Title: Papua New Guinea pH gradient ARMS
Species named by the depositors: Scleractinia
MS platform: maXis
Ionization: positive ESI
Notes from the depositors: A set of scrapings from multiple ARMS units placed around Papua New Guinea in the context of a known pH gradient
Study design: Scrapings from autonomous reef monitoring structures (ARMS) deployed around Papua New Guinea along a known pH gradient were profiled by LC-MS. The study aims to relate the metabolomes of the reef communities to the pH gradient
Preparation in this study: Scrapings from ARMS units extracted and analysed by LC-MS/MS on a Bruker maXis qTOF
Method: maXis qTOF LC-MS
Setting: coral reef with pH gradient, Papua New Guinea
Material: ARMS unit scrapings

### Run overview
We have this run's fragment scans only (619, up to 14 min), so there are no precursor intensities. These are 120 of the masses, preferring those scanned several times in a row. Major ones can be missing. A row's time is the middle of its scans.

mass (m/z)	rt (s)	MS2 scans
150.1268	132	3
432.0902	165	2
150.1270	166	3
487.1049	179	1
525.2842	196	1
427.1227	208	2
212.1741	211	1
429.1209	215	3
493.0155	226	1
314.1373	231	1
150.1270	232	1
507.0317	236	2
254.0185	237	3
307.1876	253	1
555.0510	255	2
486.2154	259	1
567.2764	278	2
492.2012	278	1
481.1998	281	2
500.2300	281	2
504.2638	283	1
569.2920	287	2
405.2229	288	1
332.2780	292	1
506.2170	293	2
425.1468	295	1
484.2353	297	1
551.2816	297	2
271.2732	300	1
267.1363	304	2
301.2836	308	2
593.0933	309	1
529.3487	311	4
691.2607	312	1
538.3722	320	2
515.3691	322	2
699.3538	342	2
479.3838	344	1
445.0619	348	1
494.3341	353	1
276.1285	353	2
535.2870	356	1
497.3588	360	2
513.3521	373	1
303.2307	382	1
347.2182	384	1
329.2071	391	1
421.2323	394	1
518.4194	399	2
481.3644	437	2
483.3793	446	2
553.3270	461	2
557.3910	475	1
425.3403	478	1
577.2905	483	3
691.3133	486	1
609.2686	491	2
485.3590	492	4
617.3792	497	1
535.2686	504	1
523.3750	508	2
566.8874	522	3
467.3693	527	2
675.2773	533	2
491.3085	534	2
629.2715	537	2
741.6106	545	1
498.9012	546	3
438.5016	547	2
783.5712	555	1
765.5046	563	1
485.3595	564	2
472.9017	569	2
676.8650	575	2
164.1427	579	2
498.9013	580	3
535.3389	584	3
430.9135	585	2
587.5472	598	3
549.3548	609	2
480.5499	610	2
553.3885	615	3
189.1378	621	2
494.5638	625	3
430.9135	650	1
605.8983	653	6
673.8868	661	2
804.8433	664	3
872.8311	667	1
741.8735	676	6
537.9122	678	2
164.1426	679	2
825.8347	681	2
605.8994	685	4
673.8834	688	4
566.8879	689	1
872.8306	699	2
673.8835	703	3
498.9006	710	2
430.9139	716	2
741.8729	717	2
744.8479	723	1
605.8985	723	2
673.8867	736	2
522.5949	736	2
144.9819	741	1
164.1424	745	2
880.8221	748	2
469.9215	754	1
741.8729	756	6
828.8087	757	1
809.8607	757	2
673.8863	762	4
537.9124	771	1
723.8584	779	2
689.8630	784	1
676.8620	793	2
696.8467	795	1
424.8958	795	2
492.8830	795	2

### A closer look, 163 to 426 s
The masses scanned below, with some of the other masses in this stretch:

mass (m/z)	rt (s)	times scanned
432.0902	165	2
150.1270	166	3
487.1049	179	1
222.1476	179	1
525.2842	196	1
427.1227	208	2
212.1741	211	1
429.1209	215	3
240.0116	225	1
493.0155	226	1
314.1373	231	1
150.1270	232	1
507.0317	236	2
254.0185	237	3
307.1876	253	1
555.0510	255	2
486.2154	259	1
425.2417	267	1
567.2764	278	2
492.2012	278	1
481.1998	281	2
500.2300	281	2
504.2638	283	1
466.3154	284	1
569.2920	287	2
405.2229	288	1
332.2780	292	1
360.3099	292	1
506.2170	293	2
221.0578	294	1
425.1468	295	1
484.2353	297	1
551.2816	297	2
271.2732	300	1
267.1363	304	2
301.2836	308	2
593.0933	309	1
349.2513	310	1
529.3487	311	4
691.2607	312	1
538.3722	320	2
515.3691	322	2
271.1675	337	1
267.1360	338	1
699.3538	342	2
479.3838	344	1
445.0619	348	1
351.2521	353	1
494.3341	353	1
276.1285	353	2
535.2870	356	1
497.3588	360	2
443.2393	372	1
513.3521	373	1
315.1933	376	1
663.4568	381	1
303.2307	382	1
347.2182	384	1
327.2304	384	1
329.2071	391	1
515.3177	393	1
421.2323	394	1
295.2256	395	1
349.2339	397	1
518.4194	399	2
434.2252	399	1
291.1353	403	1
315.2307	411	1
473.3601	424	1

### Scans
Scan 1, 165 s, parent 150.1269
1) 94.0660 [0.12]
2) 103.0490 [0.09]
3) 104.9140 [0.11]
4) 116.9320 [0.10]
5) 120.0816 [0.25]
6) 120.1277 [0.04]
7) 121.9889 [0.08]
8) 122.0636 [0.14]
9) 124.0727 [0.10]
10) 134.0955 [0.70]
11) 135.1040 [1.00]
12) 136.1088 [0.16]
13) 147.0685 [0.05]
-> Best ion formula, uncertain: C10H16N+. A better scan would help confirm this. (p = 0.82).
Assigned peaks:
- 94.0660 C6H8N+ loss of C4H8
- 120.0816 C8H10N+ loss of C2H6
- 134.0955 C9H12N+ loss of CH4

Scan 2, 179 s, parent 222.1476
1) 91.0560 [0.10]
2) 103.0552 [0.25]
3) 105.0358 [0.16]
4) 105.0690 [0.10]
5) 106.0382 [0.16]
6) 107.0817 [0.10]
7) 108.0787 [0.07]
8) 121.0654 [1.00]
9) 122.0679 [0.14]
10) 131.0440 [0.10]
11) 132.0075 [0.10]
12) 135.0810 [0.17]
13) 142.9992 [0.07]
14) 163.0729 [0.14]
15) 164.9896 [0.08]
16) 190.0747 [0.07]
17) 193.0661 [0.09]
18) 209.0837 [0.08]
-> Best ion formula, uncertain: C13H20NO2+. (p = 0.84).
Assigned peaks:
- 103.0552 C8H7+
- 105.0690 C8H9+
- 108.0787 C7H10N+
- 121.0654 C8H9O+
- 135.0810 C9H11O+ loss of C4H9NO

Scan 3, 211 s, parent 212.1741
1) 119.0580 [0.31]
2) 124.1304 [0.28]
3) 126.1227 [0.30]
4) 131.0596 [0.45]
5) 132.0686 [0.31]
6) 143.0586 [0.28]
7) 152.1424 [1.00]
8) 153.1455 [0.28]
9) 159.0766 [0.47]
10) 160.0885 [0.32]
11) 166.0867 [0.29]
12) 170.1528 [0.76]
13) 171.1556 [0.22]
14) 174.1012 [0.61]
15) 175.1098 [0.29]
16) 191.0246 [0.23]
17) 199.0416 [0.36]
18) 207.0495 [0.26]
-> Best ion formula, uncertain: C11H22N3O+. A better scan would help confirm this. Much of the strong signal is not assigned to this ion.

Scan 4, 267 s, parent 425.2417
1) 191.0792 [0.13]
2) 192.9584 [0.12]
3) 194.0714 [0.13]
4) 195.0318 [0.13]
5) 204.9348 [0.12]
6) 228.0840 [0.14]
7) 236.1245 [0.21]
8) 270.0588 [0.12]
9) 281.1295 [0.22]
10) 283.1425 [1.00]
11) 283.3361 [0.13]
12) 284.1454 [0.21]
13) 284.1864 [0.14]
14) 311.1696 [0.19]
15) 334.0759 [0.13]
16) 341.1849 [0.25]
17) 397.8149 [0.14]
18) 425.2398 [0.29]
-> Best ion formula, uncertain: C25H33N2O4+. A better scan would help confirm this.

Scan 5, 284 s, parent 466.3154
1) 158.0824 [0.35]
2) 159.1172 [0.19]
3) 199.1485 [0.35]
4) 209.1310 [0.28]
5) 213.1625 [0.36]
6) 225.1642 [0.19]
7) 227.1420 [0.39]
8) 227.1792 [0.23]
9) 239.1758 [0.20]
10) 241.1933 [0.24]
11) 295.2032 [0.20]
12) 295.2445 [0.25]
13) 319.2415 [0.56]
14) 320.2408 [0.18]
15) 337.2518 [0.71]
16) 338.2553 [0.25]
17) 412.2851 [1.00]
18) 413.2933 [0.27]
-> [M+H]+ of C26H43NO6, probably glycocholic acid, CC(CCC(=O)NCC(=O)O)C1CCC2C3C(O)CC4CC(O)CCC4(C)C3CC(O)C12C. (p = 0.84). Likely class: Steroids and steroid derivatives.
Assigned peaks:
- 158.0824 C7H12NO3+
- 159.1172 C12H15+
- 199.1485 C15H19+
- 209.1310 C16H17+
- 213.1625 C16H21+
- 225.1642 C17H21+
- 227.1420 C16H19O+
- 227.1792 C17H23+
- 241.1933 C18H25+
- 319.2415 C24H31+
- 320.2408 C16H34NO5+
- 337.2518 C24H33O+
- 412.2851 C26H38NO3+ loss of 3 H2O
Structure candidates for C26H43NO6 [M+H]+, most likely first:
- glycocholic acid, CC(CCC(=O)NCC(=O)O)C1CCC2C3C(O)CC4CC(O)CCC4(C)C3CC(O)C12C (84%)
- something else (16%)

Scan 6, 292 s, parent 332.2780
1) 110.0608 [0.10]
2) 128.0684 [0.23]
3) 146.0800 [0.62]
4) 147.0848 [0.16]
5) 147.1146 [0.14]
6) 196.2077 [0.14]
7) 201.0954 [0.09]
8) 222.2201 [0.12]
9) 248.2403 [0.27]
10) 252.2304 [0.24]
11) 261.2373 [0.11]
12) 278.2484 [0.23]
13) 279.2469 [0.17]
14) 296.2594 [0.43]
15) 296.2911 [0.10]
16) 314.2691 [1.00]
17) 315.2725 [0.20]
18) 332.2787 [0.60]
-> Best ion formula, uncertain: C18H38NO4+. (p = 0.52).
Assigned peaks:
- 110.0608 C6H8NO+
- 128.0684 C6H10NO2+
- 146.0800 C6H12NO3+
- 147.1146 C11H15+
- 196.2077 C13H26N+
- 222.2201 C15H28N+
- 252.2304 C16H30NO+
- 278.2484 C18H32NO+ loss of 3 H2O
- 296.2594 C18H34NO2+ loss of 2 H2O
- 314.2691 C18H36NO3+ loss of H2O
- 332.2787 C18H38NO4+ (precursor)
Structure candidates for C18H37NO4 [M+H]+, most likely first:
- batzellaside A, CCCCCCCCCCC(O)CC1CC(O)C(O)C(CO)N1 (30%)
- 1-dodecyl-2-(hydroxymethyl)piperidine-3,4,5-triol, CCCCCCCCCCCCN1CC(O)C(O)C(O)C1CO (10%)
- something else (60%)

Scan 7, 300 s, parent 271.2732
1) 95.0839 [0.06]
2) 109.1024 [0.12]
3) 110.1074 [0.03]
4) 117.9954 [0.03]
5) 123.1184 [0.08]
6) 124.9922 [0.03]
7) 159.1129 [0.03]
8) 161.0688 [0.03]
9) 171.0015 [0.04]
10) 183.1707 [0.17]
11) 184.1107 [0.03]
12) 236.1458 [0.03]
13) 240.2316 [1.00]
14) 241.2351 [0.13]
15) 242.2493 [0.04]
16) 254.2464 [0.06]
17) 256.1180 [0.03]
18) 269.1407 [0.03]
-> Likely formula C16H34N2O ([M+H]+, ion C16H35N2O+). (p = 0.82).
Assigned peaks:
- 95.0839 C7H11+
- 109.1024 C8H13+
- 240.2316 C15H30NO+ loss of CH5N
- 254.2464 C16H32NO+ loss of NH3

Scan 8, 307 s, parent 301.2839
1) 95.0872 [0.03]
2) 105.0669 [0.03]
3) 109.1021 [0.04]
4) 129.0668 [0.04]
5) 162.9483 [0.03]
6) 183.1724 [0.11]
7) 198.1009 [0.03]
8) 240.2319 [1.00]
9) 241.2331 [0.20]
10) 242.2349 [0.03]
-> [M+H]+ of C17H36N2O2; a weak lead is lauramidopropyl dimethylamine oxide, CCCCCCCCCCCC(=O)NCCC[N+](C)(C)[O-] or something close to it. (p = 0.57).
Assigned peaks:
- 183.1724 C12H23O+
- 240.2319 C15H30NO+ loss of C2H7NO

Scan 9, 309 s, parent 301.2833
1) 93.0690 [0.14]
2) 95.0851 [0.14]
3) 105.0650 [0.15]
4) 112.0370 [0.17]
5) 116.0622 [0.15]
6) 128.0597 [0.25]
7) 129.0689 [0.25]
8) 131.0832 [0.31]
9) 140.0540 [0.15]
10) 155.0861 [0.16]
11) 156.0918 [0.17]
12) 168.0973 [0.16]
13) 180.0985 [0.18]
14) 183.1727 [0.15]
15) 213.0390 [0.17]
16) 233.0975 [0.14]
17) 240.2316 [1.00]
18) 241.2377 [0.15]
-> Composition C17H37N2O2+; not identified further. A better scan would help confirm this. Much of the strong signal is not assigned to this ion.

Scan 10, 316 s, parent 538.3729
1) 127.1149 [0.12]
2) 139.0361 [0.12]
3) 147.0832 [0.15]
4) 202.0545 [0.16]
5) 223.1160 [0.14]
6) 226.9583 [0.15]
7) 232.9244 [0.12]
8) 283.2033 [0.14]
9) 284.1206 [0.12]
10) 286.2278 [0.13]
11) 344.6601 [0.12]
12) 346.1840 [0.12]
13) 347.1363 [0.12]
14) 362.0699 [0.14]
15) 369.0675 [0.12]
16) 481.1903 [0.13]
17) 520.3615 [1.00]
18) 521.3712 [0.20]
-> Best ion formula, uncertain: C30H52NO7+. Much of the strong signal is not assigned to this ion.

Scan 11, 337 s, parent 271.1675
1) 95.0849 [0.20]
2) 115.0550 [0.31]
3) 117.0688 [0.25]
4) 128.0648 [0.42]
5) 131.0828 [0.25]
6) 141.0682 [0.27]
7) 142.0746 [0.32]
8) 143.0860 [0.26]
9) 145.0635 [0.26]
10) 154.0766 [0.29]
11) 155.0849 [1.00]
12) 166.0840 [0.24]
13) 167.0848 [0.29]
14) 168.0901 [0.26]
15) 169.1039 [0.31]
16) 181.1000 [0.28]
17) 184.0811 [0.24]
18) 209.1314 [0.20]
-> Best ion formula, uncertain: C18H23O2+. (p = 0.69).
Assigned peaks:
- 95.0849 C7H11+
- 115.0550 C9H7+
- 117.0688 C9H9+
- 141.0682 C11H9+
- 143.0860 C11H11+
- 145.0635 C10H9O+
- 155.0849 C12H11+
- 167.0848 C13H11+
- 181.1000 C14H13+ loss of C4H10O2
- 209.1314 C16H17+ loss of C2H6O2

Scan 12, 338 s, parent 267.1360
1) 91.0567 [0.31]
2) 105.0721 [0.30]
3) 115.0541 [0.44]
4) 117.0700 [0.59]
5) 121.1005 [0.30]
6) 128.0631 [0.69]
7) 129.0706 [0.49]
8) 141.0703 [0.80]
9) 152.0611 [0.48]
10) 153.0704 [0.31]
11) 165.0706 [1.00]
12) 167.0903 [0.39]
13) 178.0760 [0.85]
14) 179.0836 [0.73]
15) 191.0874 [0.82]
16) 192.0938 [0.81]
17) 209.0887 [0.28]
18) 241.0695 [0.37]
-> Best ion formula, uncertain: C18H19O2+. (p = 0.70).
Assigned peaks:
- 115.0541 C9H7+
- 117.0700 C9H9+
- 121.1005 C9H13+
- 129.0706 C10H9+
- 141.0703 C11H9+
- 153.0704 C12H9+
- 165.0706 C13H9+
- 179.0836 C14H11+ loss of C4H8O2

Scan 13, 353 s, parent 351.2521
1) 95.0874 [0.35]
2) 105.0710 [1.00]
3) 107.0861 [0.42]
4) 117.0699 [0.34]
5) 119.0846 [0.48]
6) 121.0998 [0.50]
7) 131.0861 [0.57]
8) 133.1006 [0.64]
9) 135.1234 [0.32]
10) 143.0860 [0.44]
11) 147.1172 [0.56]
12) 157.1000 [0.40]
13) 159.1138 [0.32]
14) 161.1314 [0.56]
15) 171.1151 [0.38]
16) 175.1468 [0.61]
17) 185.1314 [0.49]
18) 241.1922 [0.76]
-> Likely formula C21H34O4 ([M+H]+, ion C21H35O4+). (p = 0.85).
Assigned peaks:
- 105.0710 C8H9+
- 107.0861 C8H11+
- 117.0699 C9H9+
- 119.0846 C9H11+
- 121.0998 C9H13+
- 131.0861 C10H11+
- 133.1006 C10H13+
- 143.0860 C11H11+
- 147.1172 C11H15+
- 157.1000 C12H13+
- 161.1314 C12H17+
- 171.1151 C13H15+
- 175.1468 C13H19+
- 185.1314 C14H17+
- 241.1922 C18H25+

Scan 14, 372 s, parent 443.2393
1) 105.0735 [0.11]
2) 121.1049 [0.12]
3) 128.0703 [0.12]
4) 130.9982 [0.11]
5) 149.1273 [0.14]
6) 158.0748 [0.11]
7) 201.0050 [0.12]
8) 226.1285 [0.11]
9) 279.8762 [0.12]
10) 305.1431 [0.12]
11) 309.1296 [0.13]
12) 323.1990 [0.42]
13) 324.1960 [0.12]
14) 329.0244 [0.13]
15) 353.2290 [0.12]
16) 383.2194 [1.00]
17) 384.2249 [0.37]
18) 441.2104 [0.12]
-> Best ion formula, uncertain: C24H36NaO6+. (p = 0.83).
Assigned peaks:
- 130.9982 C4H3O5+

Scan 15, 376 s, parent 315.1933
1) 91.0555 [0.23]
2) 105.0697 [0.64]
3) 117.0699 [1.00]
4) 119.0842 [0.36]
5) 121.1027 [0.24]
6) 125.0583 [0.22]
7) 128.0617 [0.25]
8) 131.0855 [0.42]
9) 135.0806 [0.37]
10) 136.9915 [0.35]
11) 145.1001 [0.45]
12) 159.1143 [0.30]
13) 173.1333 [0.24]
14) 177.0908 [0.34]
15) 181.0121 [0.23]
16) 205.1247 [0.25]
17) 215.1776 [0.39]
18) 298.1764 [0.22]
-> Best ion formula, uncertain: C20H27O3+. (p = 0.69).
Assigned peaks:
- 91.0555 C7H7+
- 105.0697 C8H9+
- 117.0699 C9H9+
- 119.0842 C9H11+
- 121.1027 C9H13+
- 125.0583 C7H9O2+
- 131.0855 C10H11+
- 135.0806 C9H11O+
- 145.1001 C11H13+
- 173.1333 C13H17+
- 177.0908 C11H13O2+
- 215.1776 C16H23+

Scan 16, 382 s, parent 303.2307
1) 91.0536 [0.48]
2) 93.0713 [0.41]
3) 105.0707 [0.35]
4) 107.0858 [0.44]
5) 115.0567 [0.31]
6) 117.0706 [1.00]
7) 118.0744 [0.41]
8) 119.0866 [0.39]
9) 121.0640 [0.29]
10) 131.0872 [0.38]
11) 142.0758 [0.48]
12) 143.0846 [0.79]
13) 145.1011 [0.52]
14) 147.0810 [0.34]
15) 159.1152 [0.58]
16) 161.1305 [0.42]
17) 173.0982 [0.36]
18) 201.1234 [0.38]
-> Composition C20H31O2+; not identified further. (p = 0.99).
Assigned peaks:
- 91.0536 C7H7+
- 93.0713 C7H9+
- 105.0707 C8H9+
- 107.0858 C8H11+
- 117.0706 C9H9+
- 119.0866 C9H11+
- 121.0640 C8H9O+
- 143.0846 C11H11+
- 145.1011 C11H13+
- 147.0810 C10H11O+
- 159.1152 C12H15+
- 161.1305 C12H17+

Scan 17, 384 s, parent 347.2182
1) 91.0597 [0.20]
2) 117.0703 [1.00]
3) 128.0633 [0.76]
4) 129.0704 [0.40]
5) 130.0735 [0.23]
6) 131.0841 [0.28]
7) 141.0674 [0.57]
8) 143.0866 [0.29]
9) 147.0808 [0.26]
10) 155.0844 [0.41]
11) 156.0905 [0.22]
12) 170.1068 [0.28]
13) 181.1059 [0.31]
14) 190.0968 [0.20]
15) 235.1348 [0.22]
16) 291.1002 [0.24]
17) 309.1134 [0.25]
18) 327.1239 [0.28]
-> Best ion formula, uncertain: C21H31O4+. Much of the strong signal is not assigned to this ion.

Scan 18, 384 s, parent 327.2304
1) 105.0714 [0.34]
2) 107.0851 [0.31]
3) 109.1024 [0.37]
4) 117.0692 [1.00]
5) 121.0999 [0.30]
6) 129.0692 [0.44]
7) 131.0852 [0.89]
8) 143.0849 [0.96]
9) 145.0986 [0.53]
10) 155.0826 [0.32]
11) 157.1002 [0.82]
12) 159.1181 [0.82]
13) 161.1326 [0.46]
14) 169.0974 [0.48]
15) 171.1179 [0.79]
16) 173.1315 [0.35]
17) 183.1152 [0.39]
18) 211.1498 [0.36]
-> Best ion formula, uncertain: C22H31O2+. (p = 0.60).
Assigned peaks:
- 105.0714 C8H9+
- 107.0851 C8H11+
- 109.1024 C8H13+
- 117.0692 C9H9+
- 121.0999 C9H13+
- 129.0692 C10H9+
- 131.0852 C10H11+
- 143.0849 C11H11+
- 157.1002 C12H13+
- 159.1181 C12H15+
- 161.1326 C12H17+
- 171.1179 C13H15+
- 173.1315 C13H17+
- 183.1152 C14H15+
- 211.1498 C16H19+

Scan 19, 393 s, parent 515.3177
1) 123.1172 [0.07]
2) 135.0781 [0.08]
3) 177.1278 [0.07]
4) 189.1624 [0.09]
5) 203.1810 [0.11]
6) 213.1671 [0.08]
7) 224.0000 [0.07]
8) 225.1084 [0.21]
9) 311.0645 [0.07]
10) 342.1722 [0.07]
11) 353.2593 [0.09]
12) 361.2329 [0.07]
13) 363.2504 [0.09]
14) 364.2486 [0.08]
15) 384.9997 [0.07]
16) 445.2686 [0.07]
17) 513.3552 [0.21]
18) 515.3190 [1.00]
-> Best ion formula, uncertain: C25H48NaO9+. This ion alone may not settle the call.

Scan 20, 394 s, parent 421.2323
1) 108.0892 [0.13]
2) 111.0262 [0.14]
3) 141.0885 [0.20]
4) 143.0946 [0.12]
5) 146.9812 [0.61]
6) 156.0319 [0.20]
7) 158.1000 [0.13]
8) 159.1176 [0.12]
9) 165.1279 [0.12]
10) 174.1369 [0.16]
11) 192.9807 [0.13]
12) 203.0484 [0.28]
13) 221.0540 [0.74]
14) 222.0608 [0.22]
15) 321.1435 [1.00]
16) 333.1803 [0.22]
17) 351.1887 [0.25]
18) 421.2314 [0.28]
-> [M+Na]+ of C18H39O7P; best candidate, uncertain: Tri(butoxyethyl)phosphate, CCCCOCCOP(=O)(OCCOCCCC)OCCOCCCC. (p = 0.55). Likely class: Organic phosphoric acids and derivatives.
Assigned peaks:
- 141.0885 C6H14NaO2+
- 146.9812 C2H5NaO4P+
- 159.1176 C12H15+
- 165.1279 C11H17O+
- 321.1435 C12H27NaO6P+
- 421.2314 C18H39NaO7P+ (precursor)
Structure candidates for C18H39O7P [M+Na]+, most likely first:
- Tri(butoxyethyl)phosphate, CCCCOCCOP(=O)(OCCOCCCC)OCCOCCCC (60%)
- tris[2-(2-methylpropoxy)ethyl] phosphate, CC(C)COCCOP(=O)(OCCOCC(C)C)OCCOCC(C)C (10%)
- tris(6-hydroxyhexyl) phosphate, O=P(OCCCCCCO)(OCCCCCCO)OCCCCCCO (6%)
- something else (24%)

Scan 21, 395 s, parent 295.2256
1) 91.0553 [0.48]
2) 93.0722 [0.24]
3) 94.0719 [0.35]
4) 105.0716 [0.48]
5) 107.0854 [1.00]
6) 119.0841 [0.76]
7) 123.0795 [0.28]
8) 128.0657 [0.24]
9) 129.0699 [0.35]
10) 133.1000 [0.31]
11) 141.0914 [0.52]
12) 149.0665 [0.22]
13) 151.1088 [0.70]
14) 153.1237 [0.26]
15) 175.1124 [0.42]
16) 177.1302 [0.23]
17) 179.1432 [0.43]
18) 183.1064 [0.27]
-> Best ion formula, uncertain: C18H31O3+. Much of the strong signal is not assigned to this ion.

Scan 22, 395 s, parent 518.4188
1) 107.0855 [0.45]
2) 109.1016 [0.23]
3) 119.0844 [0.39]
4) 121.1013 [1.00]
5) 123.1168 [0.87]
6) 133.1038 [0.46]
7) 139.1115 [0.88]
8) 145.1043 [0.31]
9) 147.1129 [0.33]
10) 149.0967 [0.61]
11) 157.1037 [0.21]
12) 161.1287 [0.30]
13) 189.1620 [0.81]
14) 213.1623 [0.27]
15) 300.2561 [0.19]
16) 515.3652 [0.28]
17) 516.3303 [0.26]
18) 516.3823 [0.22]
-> Best ion formula, uncertain: C32H56NO4+. (p = 0.60).
Assigned peaks:
- 107.0855 C8H11+
- 109.1016 C8H13+
- 119.0844 C9H11+
- 121.1013 C9H13+
- 123.1168 C9H15+
- 139.1115 C9H15O+
- 149.0967 C10H13O+
- 189.1620 C14H21+
- 213.1623 C16H21+

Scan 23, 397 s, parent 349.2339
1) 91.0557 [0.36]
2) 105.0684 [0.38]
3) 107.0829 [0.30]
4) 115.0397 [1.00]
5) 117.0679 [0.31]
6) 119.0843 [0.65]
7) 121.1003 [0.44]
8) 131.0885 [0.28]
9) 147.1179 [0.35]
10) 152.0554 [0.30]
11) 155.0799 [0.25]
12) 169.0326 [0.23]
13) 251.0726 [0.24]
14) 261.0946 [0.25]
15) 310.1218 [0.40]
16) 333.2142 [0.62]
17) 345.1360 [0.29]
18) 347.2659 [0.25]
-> Best ion formula, uncertain: C21H33O4+. Much of the strong signal is not assigned to this ion.

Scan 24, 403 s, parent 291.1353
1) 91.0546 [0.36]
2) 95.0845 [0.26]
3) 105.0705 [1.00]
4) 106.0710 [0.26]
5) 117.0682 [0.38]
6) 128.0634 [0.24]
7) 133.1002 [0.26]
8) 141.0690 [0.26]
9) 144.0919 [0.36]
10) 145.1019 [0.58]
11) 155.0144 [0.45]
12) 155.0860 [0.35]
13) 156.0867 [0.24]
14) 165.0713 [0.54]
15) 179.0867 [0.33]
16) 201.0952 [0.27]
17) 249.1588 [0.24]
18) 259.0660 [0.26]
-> Best ion formula, uncertain: C18H20NaO2+. This ion alone may not settle the call. (p = 0.73).
Assigned peaks:
- 91.0546 C7H7+
- 105.0705 C8H9+
- 141.0690 C11H9+
- 145.1019 C11H13+
- 155.0860 C12H11+
- 165.0713 C13H9+
- 179.0867 C14H11+

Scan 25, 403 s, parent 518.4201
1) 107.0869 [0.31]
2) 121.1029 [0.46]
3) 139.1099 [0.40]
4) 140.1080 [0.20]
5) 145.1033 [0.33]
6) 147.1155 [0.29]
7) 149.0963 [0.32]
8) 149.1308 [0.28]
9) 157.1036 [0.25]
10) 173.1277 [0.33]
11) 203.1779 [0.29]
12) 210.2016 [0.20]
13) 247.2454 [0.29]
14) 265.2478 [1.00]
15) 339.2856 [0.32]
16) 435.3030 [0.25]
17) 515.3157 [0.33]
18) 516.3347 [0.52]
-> Best ion formula, uncertain: C32H56NO4+. Much of the strong signal is not assigned to this ion.

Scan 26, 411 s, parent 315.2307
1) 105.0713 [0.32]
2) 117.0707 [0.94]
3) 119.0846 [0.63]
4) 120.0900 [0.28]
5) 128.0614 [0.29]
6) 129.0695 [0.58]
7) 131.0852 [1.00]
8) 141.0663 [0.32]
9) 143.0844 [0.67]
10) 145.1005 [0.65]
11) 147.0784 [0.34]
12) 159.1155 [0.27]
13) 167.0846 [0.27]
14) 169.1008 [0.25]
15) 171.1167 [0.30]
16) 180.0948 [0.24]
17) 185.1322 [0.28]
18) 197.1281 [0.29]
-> Composition C21H31O2+; not identified further. (p = 0.99).
Assigned peaks:
- 105.0713 C8H9+
- 117.0707 C9H9+
- 119.0846 C9H11+
- 129.0695 C10H9+
- 131.0852 C10H11+
- 143.0844 C11H11+
- 145.1005 C11H13+
- 147.0784 C10H11O+
- 159.1155 C12H15+
- 167.0846 C13H11+
- 169.1008 C13H13+
- 171.1167 C13H15+
- 185.1322 C14H17+

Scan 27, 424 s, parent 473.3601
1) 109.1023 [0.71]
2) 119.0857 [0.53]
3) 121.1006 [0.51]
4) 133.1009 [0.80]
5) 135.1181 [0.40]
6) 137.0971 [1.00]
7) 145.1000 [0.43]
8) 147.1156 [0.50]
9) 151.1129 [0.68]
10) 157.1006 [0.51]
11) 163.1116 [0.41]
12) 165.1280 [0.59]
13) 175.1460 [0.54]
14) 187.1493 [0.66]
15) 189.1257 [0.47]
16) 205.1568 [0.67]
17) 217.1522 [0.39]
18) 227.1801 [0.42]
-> Best ion formula, uncertain: C30H49O4+. (p = 0.84).
Assigned peaks:
- 109.1023 C8H13+
- 119.0857 C9H11+
- 121.1006 C9H13+
- 133.1009 C10H13+
- 135.1181 C10H15+
- 137.0971 C9H13O+
- 145.1000 C11H13+
- 147.1156 C11H15+
- 151.1129 C10H15O+
- 157.1006 C12H13+
- 163.1116 C11H15O+
- 165.1280 C11H17O+
- 175.1460 C13H19+
- 187.1493 C14H19+
- 189.1257 C13H17O+
- 205.1568 C14H21O+
- 227.1801 C17H23+

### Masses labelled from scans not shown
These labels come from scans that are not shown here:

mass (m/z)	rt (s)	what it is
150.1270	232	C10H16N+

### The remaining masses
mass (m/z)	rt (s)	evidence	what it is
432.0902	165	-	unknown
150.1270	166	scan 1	tentatively C10H16N+
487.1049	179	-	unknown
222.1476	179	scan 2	tentatively C13H20NO2+
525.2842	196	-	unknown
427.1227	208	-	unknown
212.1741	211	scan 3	tentatively C11H22N3O+ (the spectrum may be mixed)
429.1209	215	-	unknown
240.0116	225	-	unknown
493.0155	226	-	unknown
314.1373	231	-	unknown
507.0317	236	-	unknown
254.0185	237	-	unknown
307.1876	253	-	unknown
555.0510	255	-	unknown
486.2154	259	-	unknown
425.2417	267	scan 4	tentatively C25H33N2O4+
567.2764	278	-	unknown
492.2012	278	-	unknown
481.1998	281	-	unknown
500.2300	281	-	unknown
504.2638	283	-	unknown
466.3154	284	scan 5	likely glycocholic acid, C26H43NO6 [M+H]+
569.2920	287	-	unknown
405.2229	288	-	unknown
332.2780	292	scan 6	tentatively C18H38NO4+
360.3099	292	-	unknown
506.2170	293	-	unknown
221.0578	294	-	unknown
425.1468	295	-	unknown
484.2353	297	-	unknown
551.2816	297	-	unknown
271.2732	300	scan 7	probably C16H34N2O [M+H]+
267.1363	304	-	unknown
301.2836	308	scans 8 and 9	tentatively lauramidopropyl dimethylamine oxide or an isomer, C17H36N2O2 [M+H]+, usually a lab contaminant
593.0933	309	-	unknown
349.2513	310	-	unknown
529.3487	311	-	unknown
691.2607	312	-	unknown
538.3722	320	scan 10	tentatively C30H52NO7+ (the spectrum may be mixed)
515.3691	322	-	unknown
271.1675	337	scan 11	tentatively C18H23O2+
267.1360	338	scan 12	tentatively C18H19O2+
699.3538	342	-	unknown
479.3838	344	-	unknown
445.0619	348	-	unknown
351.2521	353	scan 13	probably C21H34O4 [M+H]+
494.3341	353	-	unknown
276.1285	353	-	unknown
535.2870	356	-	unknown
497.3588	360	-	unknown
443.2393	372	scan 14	tentatively C24H36NaO6+
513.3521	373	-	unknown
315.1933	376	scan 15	tentatively C20H27O3+
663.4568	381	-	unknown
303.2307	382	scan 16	C20H31O2+
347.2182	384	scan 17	tentatively C21H31O4+ (the spectrum may be mixed)
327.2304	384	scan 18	tentatively C22H31O2+
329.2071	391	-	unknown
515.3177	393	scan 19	tentatively C25H48NaO9+
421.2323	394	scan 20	tentatively Tri(butoxyethyl)phosphate, C18H39O7P [M+Na]+, usually a lab contaminant
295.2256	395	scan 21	tentatively C18H31O3+ (the spectrum may be mixed)
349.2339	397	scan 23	tentatively C21H33O4+ (the spectrum may be mixed)
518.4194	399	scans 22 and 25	tentatively C32H56NO4+
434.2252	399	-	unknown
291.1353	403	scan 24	tentatively C18H20NaO2+
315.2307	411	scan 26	C21H31O2+
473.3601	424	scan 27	tentatively C30H49O4+